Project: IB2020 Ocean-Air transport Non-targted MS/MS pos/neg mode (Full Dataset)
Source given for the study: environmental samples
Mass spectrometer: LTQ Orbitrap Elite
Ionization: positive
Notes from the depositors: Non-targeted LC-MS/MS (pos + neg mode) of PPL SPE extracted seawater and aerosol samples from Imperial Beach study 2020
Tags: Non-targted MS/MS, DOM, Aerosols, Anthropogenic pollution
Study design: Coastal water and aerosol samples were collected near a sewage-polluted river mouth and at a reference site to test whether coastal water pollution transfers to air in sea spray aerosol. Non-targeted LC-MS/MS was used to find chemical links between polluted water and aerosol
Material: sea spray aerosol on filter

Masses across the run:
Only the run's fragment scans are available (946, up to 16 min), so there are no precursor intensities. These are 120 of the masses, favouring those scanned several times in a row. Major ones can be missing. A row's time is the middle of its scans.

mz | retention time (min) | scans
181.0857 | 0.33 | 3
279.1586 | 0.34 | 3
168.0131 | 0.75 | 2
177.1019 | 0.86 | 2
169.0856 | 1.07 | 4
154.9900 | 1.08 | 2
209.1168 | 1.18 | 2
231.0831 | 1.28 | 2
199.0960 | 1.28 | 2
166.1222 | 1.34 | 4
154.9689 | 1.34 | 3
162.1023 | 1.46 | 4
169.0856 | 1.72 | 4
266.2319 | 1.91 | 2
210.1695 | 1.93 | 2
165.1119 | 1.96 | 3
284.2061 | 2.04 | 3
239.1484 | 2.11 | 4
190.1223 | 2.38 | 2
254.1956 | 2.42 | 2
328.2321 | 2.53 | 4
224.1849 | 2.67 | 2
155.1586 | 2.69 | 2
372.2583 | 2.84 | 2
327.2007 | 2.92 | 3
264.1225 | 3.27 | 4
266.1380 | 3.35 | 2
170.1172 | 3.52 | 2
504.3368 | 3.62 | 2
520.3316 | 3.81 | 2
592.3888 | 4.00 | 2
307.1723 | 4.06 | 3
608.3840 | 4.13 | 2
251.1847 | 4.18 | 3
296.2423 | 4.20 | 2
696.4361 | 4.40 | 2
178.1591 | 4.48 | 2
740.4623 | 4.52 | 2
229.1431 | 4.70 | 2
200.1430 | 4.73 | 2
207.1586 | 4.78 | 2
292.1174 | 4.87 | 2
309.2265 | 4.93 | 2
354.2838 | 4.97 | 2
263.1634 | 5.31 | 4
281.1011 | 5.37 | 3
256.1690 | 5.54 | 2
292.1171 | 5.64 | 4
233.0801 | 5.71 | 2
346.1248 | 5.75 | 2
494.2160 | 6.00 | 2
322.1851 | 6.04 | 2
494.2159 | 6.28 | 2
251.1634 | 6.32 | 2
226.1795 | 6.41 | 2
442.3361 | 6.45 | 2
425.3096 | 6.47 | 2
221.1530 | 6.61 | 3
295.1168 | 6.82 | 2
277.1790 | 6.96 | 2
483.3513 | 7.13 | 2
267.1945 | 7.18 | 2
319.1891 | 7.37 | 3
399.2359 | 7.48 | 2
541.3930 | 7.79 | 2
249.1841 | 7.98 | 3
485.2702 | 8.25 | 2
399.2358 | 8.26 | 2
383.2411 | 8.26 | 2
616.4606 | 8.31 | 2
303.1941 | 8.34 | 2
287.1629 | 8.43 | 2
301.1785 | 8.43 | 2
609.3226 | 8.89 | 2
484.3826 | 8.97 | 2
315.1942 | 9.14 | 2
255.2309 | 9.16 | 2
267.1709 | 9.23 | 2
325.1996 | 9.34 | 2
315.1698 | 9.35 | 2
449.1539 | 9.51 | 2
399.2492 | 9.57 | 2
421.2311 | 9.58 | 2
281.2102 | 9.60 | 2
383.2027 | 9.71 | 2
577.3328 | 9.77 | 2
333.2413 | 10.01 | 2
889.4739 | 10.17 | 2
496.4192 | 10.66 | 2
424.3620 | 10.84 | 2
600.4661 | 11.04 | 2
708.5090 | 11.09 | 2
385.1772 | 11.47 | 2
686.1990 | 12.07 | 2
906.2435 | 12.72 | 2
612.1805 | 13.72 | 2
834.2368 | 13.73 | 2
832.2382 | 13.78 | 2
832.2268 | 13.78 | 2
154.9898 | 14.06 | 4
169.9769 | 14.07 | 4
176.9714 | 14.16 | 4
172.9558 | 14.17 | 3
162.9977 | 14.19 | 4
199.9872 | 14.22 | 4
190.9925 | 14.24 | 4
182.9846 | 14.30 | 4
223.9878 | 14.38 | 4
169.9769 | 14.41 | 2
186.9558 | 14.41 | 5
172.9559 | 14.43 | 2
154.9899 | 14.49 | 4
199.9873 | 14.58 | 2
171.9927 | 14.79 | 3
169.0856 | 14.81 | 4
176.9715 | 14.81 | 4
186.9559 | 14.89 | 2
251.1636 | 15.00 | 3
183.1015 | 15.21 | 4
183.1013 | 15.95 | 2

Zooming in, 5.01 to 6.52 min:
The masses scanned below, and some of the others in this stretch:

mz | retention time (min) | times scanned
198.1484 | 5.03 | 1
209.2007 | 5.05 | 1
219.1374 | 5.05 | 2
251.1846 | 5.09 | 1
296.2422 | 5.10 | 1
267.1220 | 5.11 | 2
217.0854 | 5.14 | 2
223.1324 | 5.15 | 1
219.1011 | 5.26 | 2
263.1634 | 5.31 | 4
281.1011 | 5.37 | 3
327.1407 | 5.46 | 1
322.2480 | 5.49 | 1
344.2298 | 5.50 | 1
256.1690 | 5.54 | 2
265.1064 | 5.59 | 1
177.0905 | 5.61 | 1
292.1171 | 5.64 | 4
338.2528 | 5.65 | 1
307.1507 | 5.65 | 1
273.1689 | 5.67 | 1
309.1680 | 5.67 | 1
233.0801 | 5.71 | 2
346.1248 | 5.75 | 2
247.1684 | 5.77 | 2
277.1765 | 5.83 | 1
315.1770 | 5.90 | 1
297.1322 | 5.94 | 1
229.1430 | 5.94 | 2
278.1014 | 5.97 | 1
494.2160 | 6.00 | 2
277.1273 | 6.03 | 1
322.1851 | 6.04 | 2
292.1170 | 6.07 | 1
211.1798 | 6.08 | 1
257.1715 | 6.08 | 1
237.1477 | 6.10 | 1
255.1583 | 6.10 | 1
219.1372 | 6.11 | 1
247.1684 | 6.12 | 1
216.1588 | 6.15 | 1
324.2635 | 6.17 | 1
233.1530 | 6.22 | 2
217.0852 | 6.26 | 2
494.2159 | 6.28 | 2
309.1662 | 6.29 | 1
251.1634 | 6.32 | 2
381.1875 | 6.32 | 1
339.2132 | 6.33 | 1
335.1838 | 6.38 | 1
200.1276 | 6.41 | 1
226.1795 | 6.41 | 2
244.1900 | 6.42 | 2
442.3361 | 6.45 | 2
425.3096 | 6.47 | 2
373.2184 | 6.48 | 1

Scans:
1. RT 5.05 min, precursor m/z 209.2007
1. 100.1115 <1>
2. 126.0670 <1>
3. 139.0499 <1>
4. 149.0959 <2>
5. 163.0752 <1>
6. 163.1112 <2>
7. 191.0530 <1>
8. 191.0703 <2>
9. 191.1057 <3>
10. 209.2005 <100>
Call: Small ions: 100.1115 C6H14N+. Formula: undetermined. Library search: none.

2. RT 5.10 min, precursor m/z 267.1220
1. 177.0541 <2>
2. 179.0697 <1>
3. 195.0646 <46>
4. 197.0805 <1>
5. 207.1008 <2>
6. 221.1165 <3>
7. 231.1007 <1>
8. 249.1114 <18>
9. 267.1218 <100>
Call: Ion C14H19O5+, likely [M+H]+ of C14H18O5; structure open. (p = 0.89).
Peaks:
  177.0541 C10H9O3+
  195.0646 C10H11O4+
  207.1008 C12H15O3+
  221.1165 C13H17O3+
  249.1114 C14H17O4+
  267.1218 C14H19O5+ (precursor)

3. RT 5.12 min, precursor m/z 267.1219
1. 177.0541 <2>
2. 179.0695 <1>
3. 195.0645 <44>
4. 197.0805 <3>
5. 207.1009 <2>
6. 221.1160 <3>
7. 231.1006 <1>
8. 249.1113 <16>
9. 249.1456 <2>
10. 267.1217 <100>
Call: Ion C14H19O5+, likely [M+H]+ of C14H18O5; structure open. (p = 0.89).
Peaks:
  177.0541 C10H9O3+
  195.0645 C10H11O4+
  197.0805 C10H13O4+
  207.1009 C12H15O3+
  221.1160 C13H17O3+
  249.1113 C14H17O4+
  267.1217 C14H19O5+ (precursor)

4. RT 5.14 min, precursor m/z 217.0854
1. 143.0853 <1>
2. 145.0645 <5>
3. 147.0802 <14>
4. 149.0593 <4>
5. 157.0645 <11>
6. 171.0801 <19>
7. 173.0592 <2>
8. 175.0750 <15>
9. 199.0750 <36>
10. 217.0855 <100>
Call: Composition C13H13O3+; not identified further. (p = 1.00).
Peaks:
  145.0645 C10H9O+
  147.0802 C10H11O+
  149.0593 C9H9O2+
  157.0645 C11H9O+
  171.0801 C12H11O+
  173.0592 C11H9O2+
  175.0750 C11H11O2+
  199.0750 C13H11O2+
  217.0855 C13H13O3+ (precursor)

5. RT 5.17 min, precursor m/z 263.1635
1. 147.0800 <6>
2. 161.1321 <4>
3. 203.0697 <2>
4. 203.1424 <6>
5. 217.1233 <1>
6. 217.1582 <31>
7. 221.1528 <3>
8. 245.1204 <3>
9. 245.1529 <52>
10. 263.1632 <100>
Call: Composition C16H23O3+; not identified further. (p = 1.00).
Peaks:
  147.0800 C10H11O+
  161.1321 C12H17+
  203.1424 C14H19O+
  217.1582 C15H21O+
  221.1528 C14H21O2+
  245.1529 C16H21O2+
  263.1632 C16H23O3+ (precursor)

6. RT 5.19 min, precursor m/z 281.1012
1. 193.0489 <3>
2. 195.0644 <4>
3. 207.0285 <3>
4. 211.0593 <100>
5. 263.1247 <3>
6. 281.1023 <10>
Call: Tentative composition C14H17O6+. (p = 0.51).
Peaks:
  211.0593 C10H11O5+
  281.1023 C14H17O6+ (precursor)
Candidates for C14H16O6 [M+H]+, with the chance of each:
  2-[1,2-bis(ethenoxy)ethyl]-3,4-bis(ethenoxy)-2H-furan-5-one, C=COCC(OC=C)C1OC(=O)C(OC=C)=C1OC=C 0.14
  ethyl 2,4-diacetyloxy-6-methylbenzoate, CCOC(=O)c1c(C)cc(OC(C)=O)cc1OC(C)=O 0.03
  none of these 0.83

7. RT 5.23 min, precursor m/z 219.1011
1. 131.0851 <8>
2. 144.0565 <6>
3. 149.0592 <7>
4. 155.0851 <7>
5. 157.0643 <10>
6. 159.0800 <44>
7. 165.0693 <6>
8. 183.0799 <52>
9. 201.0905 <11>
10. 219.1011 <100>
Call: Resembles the [M+H-H2O]+ spectrum of 8-hydroxy-3-(4-oxopentyl)-3,4-dihydroisochromen-1-one (CC(=O)CCCC1Cc2cccc(O)c2C(=O)O1, m/z 231.1016); the precursor differs by -C. That gives C13H15O3+. The scaffold is a hypothesis.
Peaks:
  131.0851 C10H11+
  144.0565 C10H8O+•
  149.0592 C9H9O2+
  155.0851 C12H11+
  157.0643 C11H9O+
  159.0800 C11H11O+
  165.0693 C13H9+
  183.0799 C13H11O+
  201.0905 C13H13O2+
  219.1011 C13H15O3+ (precursor)

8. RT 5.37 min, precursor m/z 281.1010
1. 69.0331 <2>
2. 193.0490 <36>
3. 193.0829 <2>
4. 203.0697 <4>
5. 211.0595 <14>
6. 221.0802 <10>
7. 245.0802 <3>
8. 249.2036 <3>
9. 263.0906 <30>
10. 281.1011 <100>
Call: Ion C14H17O6+, likely [M+H]+ of C14H16O6; structure open. (p = 0.81).
Peaks:
  69.0331 C4H5O+
  193.0490 C10H9O4+
  203.0697 C12H11O3+
  211.0595 C10H11O5+
  221.0802 C12H13O4+
  245.0802 C14H13O4+
  263.0906 C14H15O5+
  281.1011 C14H17O6+ (precursor)

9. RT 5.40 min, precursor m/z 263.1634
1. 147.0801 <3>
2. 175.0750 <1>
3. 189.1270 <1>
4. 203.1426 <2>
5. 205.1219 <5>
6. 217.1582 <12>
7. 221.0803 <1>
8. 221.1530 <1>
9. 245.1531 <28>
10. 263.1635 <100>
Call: Composition C16H23O3+; not identified further. (p = 1.00).
Peaks:
  147.0801 C10H11O+
  203.1426 C14H19O+
  205.1219 C13H17O2+
  217.1582 C15H21O+
  245.1531 C16H21O2+
  263.1635 C16H23O3+ (precursor)

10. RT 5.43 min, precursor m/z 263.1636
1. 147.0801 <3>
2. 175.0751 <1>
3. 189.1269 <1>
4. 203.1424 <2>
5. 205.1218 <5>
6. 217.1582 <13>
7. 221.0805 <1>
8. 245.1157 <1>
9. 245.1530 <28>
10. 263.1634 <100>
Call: Composition C16H23O3+; not identified further. (p = 1.00).
Peaks:
  147.0801 C10H11O+
  203.1424 C14H19O+
  205.1218 C13H17O2+
  217.1582 C15H21O+
  245.1530 C16H21O2+
  263.1634 C16H23O3+ (precursor)

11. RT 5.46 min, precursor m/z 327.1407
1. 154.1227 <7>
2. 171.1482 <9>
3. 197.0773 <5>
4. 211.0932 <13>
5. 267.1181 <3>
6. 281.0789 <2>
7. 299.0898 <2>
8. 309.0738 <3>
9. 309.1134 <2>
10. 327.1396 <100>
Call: Tentative composition C14H24NaO7+. This spectrum alone may not be enough to confirm it.

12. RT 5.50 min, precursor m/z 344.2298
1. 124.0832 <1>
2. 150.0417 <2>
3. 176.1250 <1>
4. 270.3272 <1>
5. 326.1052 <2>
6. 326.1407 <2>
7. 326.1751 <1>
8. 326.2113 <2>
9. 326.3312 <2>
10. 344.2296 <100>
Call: Tentative composition C18H31N3NaO2+. This ion alone may not settle the call.

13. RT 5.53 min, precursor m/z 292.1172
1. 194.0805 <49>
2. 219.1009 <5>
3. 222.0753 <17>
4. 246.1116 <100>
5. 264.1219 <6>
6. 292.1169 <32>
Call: Composition C15H18NO5+; not identified further. (p = 1.00).
Peaks:
  194.0805 C10H12NO3+
  219.1009 C13H15O3+
  222.0753 C11H12NO4+
  246.1116 C14H16NO3+
  264.1219 C14H18NO4+
  292.1169 C15H18NO5+ (precursor)

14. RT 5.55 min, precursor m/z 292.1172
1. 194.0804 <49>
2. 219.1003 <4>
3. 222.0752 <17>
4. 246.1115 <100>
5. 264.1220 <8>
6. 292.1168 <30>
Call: Composition C15H18NO5+; not identified further. (p = 1.00).
Peaks:
  194.0804 C10H12NO3+
  219.1003 C13H15O3+
  222.0752 C11H12NO4+
  246.1115 C14H16NO3+
  264.1220 C14H18NO4+
  292.1168 C15H18NO5+ (precursor)

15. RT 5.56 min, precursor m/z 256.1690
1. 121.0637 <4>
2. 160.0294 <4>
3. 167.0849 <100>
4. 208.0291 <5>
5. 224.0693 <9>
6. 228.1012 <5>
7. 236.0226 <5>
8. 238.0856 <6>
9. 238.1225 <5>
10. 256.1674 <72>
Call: Composition C17H22NO+; not identified further. (p = 0.98). Likely class: Benzene and substituted derivatives. A better scan would help confirm this.
Peaks:
  167.0849 C13H11+
  256.1674 C17H22NO+ (precursor)

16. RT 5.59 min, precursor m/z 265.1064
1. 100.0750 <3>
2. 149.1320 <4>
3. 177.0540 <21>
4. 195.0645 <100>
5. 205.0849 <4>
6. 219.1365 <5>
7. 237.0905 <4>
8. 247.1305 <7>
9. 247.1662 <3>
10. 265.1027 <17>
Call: Composition C14H17O5+; not identified further. (p = 0.99).
Peaks:
  177.0540 C10H9O3+
  195.0645 C10H11O4+
  205.0849 C12H13O3+

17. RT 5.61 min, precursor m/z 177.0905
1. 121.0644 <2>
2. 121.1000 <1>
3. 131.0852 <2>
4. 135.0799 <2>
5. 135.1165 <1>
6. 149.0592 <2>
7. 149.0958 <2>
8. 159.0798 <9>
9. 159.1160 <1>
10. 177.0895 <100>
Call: Ion C11H13O2+, likely [M+H]+ of C11H12O2; structure open. (p = 0.72).
Peaks:
  121.0644 C8H9O+
  121.1000 C9H13+
  131.0852 C10H11+
  135.0799 C9H11O+
  149.0592 C9H9O2+
  149.0958 C10H13O+
  159.0798 C11H11O+
  177.0895 C11H13O2+ (precursor)

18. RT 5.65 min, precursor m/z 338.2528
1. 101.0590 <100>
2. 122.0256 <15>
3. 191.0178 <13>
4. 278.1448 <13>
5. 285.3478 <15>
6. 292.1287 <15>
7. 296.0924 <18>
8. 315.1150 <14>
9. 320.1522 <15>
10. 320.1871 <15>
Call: Tentative composition C16H36NO6+. This ion alone may not settle the call.

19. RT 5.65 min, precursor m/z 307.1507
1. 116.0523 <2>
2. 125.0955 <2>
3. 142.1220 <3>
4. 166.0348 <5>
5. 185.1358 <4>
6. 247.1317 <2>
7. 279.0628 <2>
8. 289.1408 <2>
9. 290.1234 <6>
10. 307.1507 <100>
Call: Mass differences fit NH3 to 290.1234, H2O to 289.1408. Small ions: 142.1220 C8H16NO+, 125.0955 C8H13O+. Formula: undetermined. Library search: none.

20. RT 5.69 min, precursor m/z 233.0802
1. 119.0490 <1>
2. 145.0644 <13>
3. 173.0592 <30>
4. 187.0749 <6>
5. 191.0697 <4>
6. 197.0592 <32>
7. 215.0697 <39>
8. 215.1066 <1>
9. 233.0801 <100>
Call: Composition C13H13O4+; not identified further. (p = 1.00).
Peaks:
  145.0644 C10H9O+
  173.0592 C11H9O2+
  187.0749 C12H11O2+
  191.0697 C11H11O3+
  197.0592 C13H9O2+
  215.0697 C13H11O3+
  233.0801 C13H13O4+ (precursor)

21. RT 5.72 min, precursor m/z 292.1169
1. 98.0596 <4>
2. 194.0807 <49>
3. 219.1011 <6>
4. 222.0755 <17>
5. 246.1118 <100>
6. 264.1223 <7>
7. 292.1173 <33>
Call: Composition C15H18NO5+; not identified further. (p = 1.00).
Peaks:
  194.0807 C10H12NO3+
  219.1011 C13H15O3+
  222.0755 C11H12NO4+
  246.1118 C14H16NO3+
  264.1223 C14H18NO4+
  292.1173 C15H18NO5+ (precursor)

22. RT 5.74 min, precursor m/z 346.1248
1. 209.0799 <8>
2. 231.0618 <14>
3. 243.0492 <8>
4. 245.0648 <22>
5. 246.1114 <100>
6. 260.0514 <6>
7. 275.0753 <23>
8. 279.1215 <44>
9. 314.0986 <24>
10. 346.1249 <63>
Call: Ion C16H21NNaO6+, likely [M+Na]+ of C16H21NO6; structure open. (p = 0.87).
Peaks:
  209.0799 C11H13O4+
  231.0618 C11H12NaO4+
  245.0648 C11H12NNaO4+•
  246.1114 C14H16NO3+
  260.0514 C11H11NNaO5+
  275.0753 C12H14NNaO5+•
  279.1215 C15H19O5+
  314.0986 C15H17NNaO5+
  346.1249 C16H21NNaO6+ (precursor)

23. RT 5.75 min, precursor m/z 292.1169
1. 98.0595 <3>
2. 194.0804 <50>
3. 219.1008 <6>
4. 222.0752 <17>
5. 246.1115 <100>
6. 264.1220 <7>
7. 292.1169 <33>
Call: Composition C15H18NO5+; not identified further. (p = 1.00).
Peaks:
  194.0804 C10H12NO3+
  219.1008 C13H15O3+
  222.0752 C11H12NO4+
  246.1115 C14H16NO3+
  264.1220 C14H18NO4+
  292.1169 C15H18NO5+ (precursor)

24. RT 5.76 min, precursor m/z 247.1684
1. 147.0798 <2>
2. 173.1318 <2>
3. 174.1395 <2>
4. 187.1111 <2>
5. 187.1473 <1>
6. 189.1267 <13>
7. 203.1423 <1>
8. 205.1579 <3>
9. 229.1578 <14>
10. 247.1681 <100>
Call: Composition C16H23O2+; not identified further. (p = 1.00).
Peaks:
  147.0798 C10H11O+
  173.1318 C13H17+
  174.1395 C13H18+•
  187.1111 C13H15O+
  187.1473 C14H19+
  189.1267 C13H17O+
  203.1423 C14H19O+
  205.1579 C14H21O+
  229.1578 C16H21O+
  247.1681 C16H23O2+ (precursor)

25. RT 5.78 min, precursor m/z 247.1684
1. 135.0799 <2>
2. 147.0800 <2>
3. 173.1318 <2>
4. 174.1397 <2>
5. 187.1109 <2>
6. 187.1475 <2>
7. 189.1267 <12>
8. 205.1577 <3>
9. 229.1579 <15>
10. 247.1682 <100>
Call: Composition C16H23O2+; not identified further. (p = 1.00).
Peaks:
  135.0799 C9H11O+
  147.0800 C10H11O+
  173.1318 C13H17+
  174.1397 C13H18+•
  187.1109 C13H15O+
  187.1475 C14H19+
  189.1267 C13H17O+
  205.1577 C14H21O+
  229.1579 C16H21O+
  247.1682 C16H23O2+ (precursor)

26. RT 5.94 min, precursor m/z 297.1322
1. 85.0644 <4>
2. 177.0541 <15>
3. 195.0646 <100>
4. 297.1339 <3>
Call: Ion C15H21O6+, likely [M+H]+ of C15H20O6; structure open. (p = 0.77).
Peaks:
  85.0644 C5H9O+
  177.0541 C10H9O3+
  195.0646 C10H11O4+
  297.1339 C15H21O6+ (precursor)

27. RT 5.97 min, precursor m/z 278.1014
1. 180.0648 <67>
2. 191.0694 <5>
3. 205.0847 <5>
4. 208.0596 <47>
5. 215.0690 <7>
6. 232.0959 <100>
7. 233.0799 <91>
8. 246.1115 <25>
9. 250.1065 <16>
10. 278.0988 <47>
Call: Composition C14H16NO5+; not identified further. (p = 0.99).
Peaks:
  180.0648 C9H10NO3+
  191.0694 C11H11O3+
  205.0847 C12H13O3+
  208.0596 C10H10NO4+
  215.0690 C13H11O3+
  232.0959 C13H14NO3+
  233.0799 C13H13O4+
  250.1065 C13H16NO4+
  278.0988 C14H16NO5+ (precursor)

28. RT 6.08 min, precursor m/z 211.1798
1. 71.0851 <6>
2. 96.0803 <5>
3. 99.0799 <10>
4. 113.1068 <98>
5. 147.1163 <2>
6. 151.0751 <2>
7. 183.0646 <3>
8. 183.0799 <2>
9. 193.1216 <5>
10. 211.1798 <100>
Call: Composition C12H23N2O+; not identified further. (p = 0.93).
Peaks:
  71.0851 C5H11+
  96.0803 C6H10N+
  99.0799 C6H11O+
  113.1068 C6H13N2+
  211.1798 C12H23N2O+ (precursor)

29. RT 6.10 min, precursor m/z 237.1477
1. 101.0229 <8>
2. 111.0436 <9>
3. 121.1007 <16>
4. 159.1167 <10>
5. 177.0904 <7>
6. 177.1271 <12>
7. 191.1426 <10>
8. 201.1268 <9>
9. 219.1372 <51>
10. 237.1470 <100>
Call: Composition C14H21O3+; not identified further. (p = 1.00).
Peaks:
  101.0229 C4H5O3+
  111.0436 C6H7O2+
  121.1007 C9H13+
  159.1167 C12H15+
  177.0904 C11H13O2+
  177.1271 C12H17O+
  191.1426 C13H19O+
  201.1268 C14H17O+
  219.1372 C14H19O2+
  237.1470 C14H21O3+ (precursor)

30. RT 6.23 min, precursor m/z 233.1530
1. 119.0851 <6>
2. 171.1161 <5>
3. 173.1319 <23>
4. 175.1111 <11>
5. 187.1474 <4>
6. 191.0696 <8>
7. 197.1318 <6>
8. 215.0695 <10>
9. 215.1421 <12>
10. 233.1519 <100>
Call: Composition C15H21O2+; not identified further. (p = 1.00).
Peaks:
  119.0851 C9H11+
  171.1161 C13H15+
  173.1319 C13H17+
  175.1111 C12H15O+
  187.1474 C14H19+
  197.1318 C15H17+
  215.1421 C15H19O+
  233.1519 C15H21O2+ (precursor)

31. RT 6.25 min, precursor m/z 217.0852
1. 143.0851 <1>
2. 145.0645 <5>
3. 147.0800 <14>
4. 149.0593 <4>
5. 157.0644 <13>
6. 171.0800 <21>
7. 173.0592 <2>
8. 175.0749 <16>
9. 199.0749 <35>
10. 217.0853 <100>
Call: Ion C13H13O3+, likely [M+H]+ of C13H12O3; structure open. (p = 0.86).
Peaks:
  145.0645 C10H9O+
  147.0800 C10H11O+
  149.0593 C9H9O2+
  157.0644 C11H9O+
  171.0800 C12H11O+
  173.0592 C11H9O2+
  175.0749 C11H11O2+
  199.0749 C13H11O2+
  217.0853 C13H13O3+ (precursor)

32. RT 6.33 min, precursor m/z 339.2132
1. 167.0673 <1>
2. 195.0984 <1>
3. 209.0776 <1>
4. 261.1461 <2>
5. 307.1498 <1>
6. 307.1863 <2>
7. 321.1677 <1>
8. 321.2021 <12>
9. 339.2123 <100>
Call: Ion C17H32NaO5+, likely [M+Na]+ of C17H32O5; structure open. (p = 0.90).
Peaks:
  167.0673 C7H12NaO3+
  195.0984 C9H16NaO3+
  209.0776 C9H14NaO4+
  307.1863 C16H28NaO4+
  321.2021 C17H30NaO4+
  339.2123 C17H32NaO5+ (precursor)

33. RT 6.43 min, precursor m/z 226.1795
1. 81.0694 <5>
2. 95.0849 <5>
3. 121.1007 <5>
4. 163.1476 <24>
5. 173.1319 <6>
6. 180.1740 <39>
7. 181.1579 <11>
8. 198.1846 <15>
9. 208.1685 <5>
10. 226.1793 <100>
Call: Composition C13H24NO2+; not identified further. (p = 1.00).
Peaks:
  81.0694 C6H9+
  95.0849 C7H11+
  121.1007 C9H13+
  163.1476 C12H19+
  173.1319 C13H17+
  180.1740 C12H22N+
  181.1579 C12H21O+
  198.1846 C12H24NO+
  208.1685 C13H22NO+
  226.1793 C13H24NO2+ (precursor)

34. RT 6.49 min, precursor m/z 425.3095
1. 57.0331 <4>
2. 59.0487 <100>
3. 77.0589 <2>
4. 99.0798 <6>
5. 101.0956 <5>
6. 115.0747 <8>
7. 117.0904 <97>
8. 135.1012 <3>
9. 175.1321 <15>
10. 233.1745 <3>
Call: PPG (7), C21H44O8, [M+H]+, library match (level 2). SMILES CC(O)COC(C)COC(C)COC(C)COC(C)COC(C)COC(C)CO.
Peaks:
  57.0331 C3H5O+
  59.0487 C3H7O+
  99.0798 C6H11O+
  115.0747 C6H11O2+
  117.0904 C6H13O2+
  175.1321 C9H19O3+
  233.1745 C12H25O4+

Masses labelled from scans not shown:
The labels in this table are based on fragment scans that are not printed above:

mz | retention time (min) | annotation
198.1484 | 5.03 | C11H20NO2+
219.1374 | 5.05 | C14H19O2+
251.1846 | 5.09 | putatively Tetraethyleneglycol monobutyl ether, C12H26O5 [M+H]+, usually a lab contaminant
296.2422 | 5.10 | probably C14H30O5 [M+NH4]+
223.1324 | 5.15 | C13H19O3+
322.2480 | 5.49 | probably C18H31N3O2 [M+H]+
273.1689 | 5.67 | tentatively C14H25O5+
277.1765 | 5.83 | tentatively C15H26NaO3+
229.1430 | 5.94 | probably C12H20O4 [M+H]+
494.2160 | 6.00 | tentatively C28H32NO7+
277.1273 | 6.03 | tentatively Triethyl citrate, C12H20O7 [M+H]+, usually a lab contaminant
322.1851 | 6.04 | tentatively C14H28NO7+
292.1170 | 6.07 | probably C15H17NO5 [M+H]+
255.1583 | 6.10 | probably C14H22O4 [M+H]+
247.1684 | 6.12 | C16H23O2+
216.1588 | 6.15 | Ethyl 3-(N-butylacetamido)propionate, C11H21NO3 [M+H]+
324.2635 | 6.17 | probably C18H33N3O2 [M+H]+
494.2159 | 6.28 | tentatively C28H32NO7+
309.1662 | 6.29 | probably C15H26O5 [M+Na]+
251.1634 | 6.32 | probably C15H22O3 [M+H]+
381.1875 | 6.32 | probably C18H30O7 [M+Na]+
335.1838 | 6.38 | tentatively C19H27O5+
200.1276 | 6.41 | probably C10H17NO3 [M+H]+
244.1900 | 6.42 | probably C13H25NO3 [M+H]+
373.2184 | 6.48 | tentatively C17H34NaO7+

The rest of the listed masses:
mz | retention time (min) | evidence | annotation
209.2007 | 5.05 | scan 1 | unlabelled
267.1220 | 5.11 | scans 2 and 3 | probably C14H18O5 [M+H]+
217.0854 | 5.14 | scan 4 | C13H13O3+
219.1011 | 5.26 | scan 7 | C13H15O3+
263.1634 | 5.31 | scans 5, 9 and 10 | C16H23O3+
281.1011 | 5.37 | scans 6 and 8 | probably C14H16O6 [M+H]+
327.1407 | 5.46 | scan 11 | tentatively C14H24NaO7+
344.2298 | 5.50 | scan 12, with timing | probably [M+Na]+ of the molecule that gives 322.2480 (C18H31N3O2)
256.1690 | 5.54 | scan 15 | probably C17H22NO+
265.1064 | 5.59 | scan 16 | C14H17O5+
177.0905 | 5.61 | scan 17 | probably C11H12O2 [M+H]+
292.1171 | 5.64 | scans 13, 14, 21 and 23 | C15H18NO5+
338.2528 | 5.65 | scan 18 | tentatively C16H36NO6+
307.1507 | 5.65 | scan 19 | unlabelled
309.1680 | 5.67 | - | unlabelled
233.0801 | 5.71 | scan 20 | C13H13O4+
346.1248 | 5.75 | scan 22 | probably C16H21NO6 [M+Na]+
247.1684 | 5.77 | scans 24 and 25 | C16H23O2+
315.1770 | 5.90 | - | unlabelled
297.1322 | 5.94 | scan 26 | probably C15H20O6 [M+H]+
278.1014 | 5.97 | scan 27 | C14H16NO5+
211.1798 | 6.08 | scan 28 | C12H23N2O+
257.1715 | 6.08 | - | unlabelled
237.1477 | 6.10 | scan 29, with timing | probably [M+H-H2O]+ of the molecule that gives 255.1583 (C14H22O4)
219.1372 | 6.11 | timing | probably [M+H-2H2O]+ of the molecule that gives 255.1583 (C14H22O4)
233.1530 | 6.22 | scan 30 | C15H21O2+
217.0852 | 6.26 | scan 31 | probably C13H12O3 [M+H]+
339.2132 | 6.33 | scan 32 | probably C17H32O5 [M+Na]+
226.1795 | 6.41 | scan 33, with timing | probably [M+H-H2O]+ of the molecule that gives 244.1900 (C13H25NO3)
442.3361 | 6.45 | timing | probably [M+NH4]+ of the molecule that gives 425.3096 (putatively PPG (7)), usually a lab contaminant
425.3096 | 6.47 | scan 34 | putatively PPG (7), C21H44O8 [M+H]+, usually a lab contaminant

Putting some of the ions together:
- At 5.49 min, 2 masses probably come from one molecule, C18H31N3O2: 322.2480 [M+H]+ and 344.2298 [M+Na]+.
- At 6.10 min, 3 masses probably come from one molecule, C14H22O4: 255.1583 [M+H]+, 237.1477 [M+H-H2O]+ and 219.1372 [M+H-2H2O]+.
- At 6.42 min, 2 masses probably come from one molecule, C13H25NO3: 244.1900 [M+H]+ and 226.1795 [M+H-H2O]+.
- At 6.47 min, 2 masses probably come from one molecule, putatively PPG (7) (C21H44O8), usually a lab contaminant: 425.3096 [M+H]+ and 442.3361 [M+NH4]+.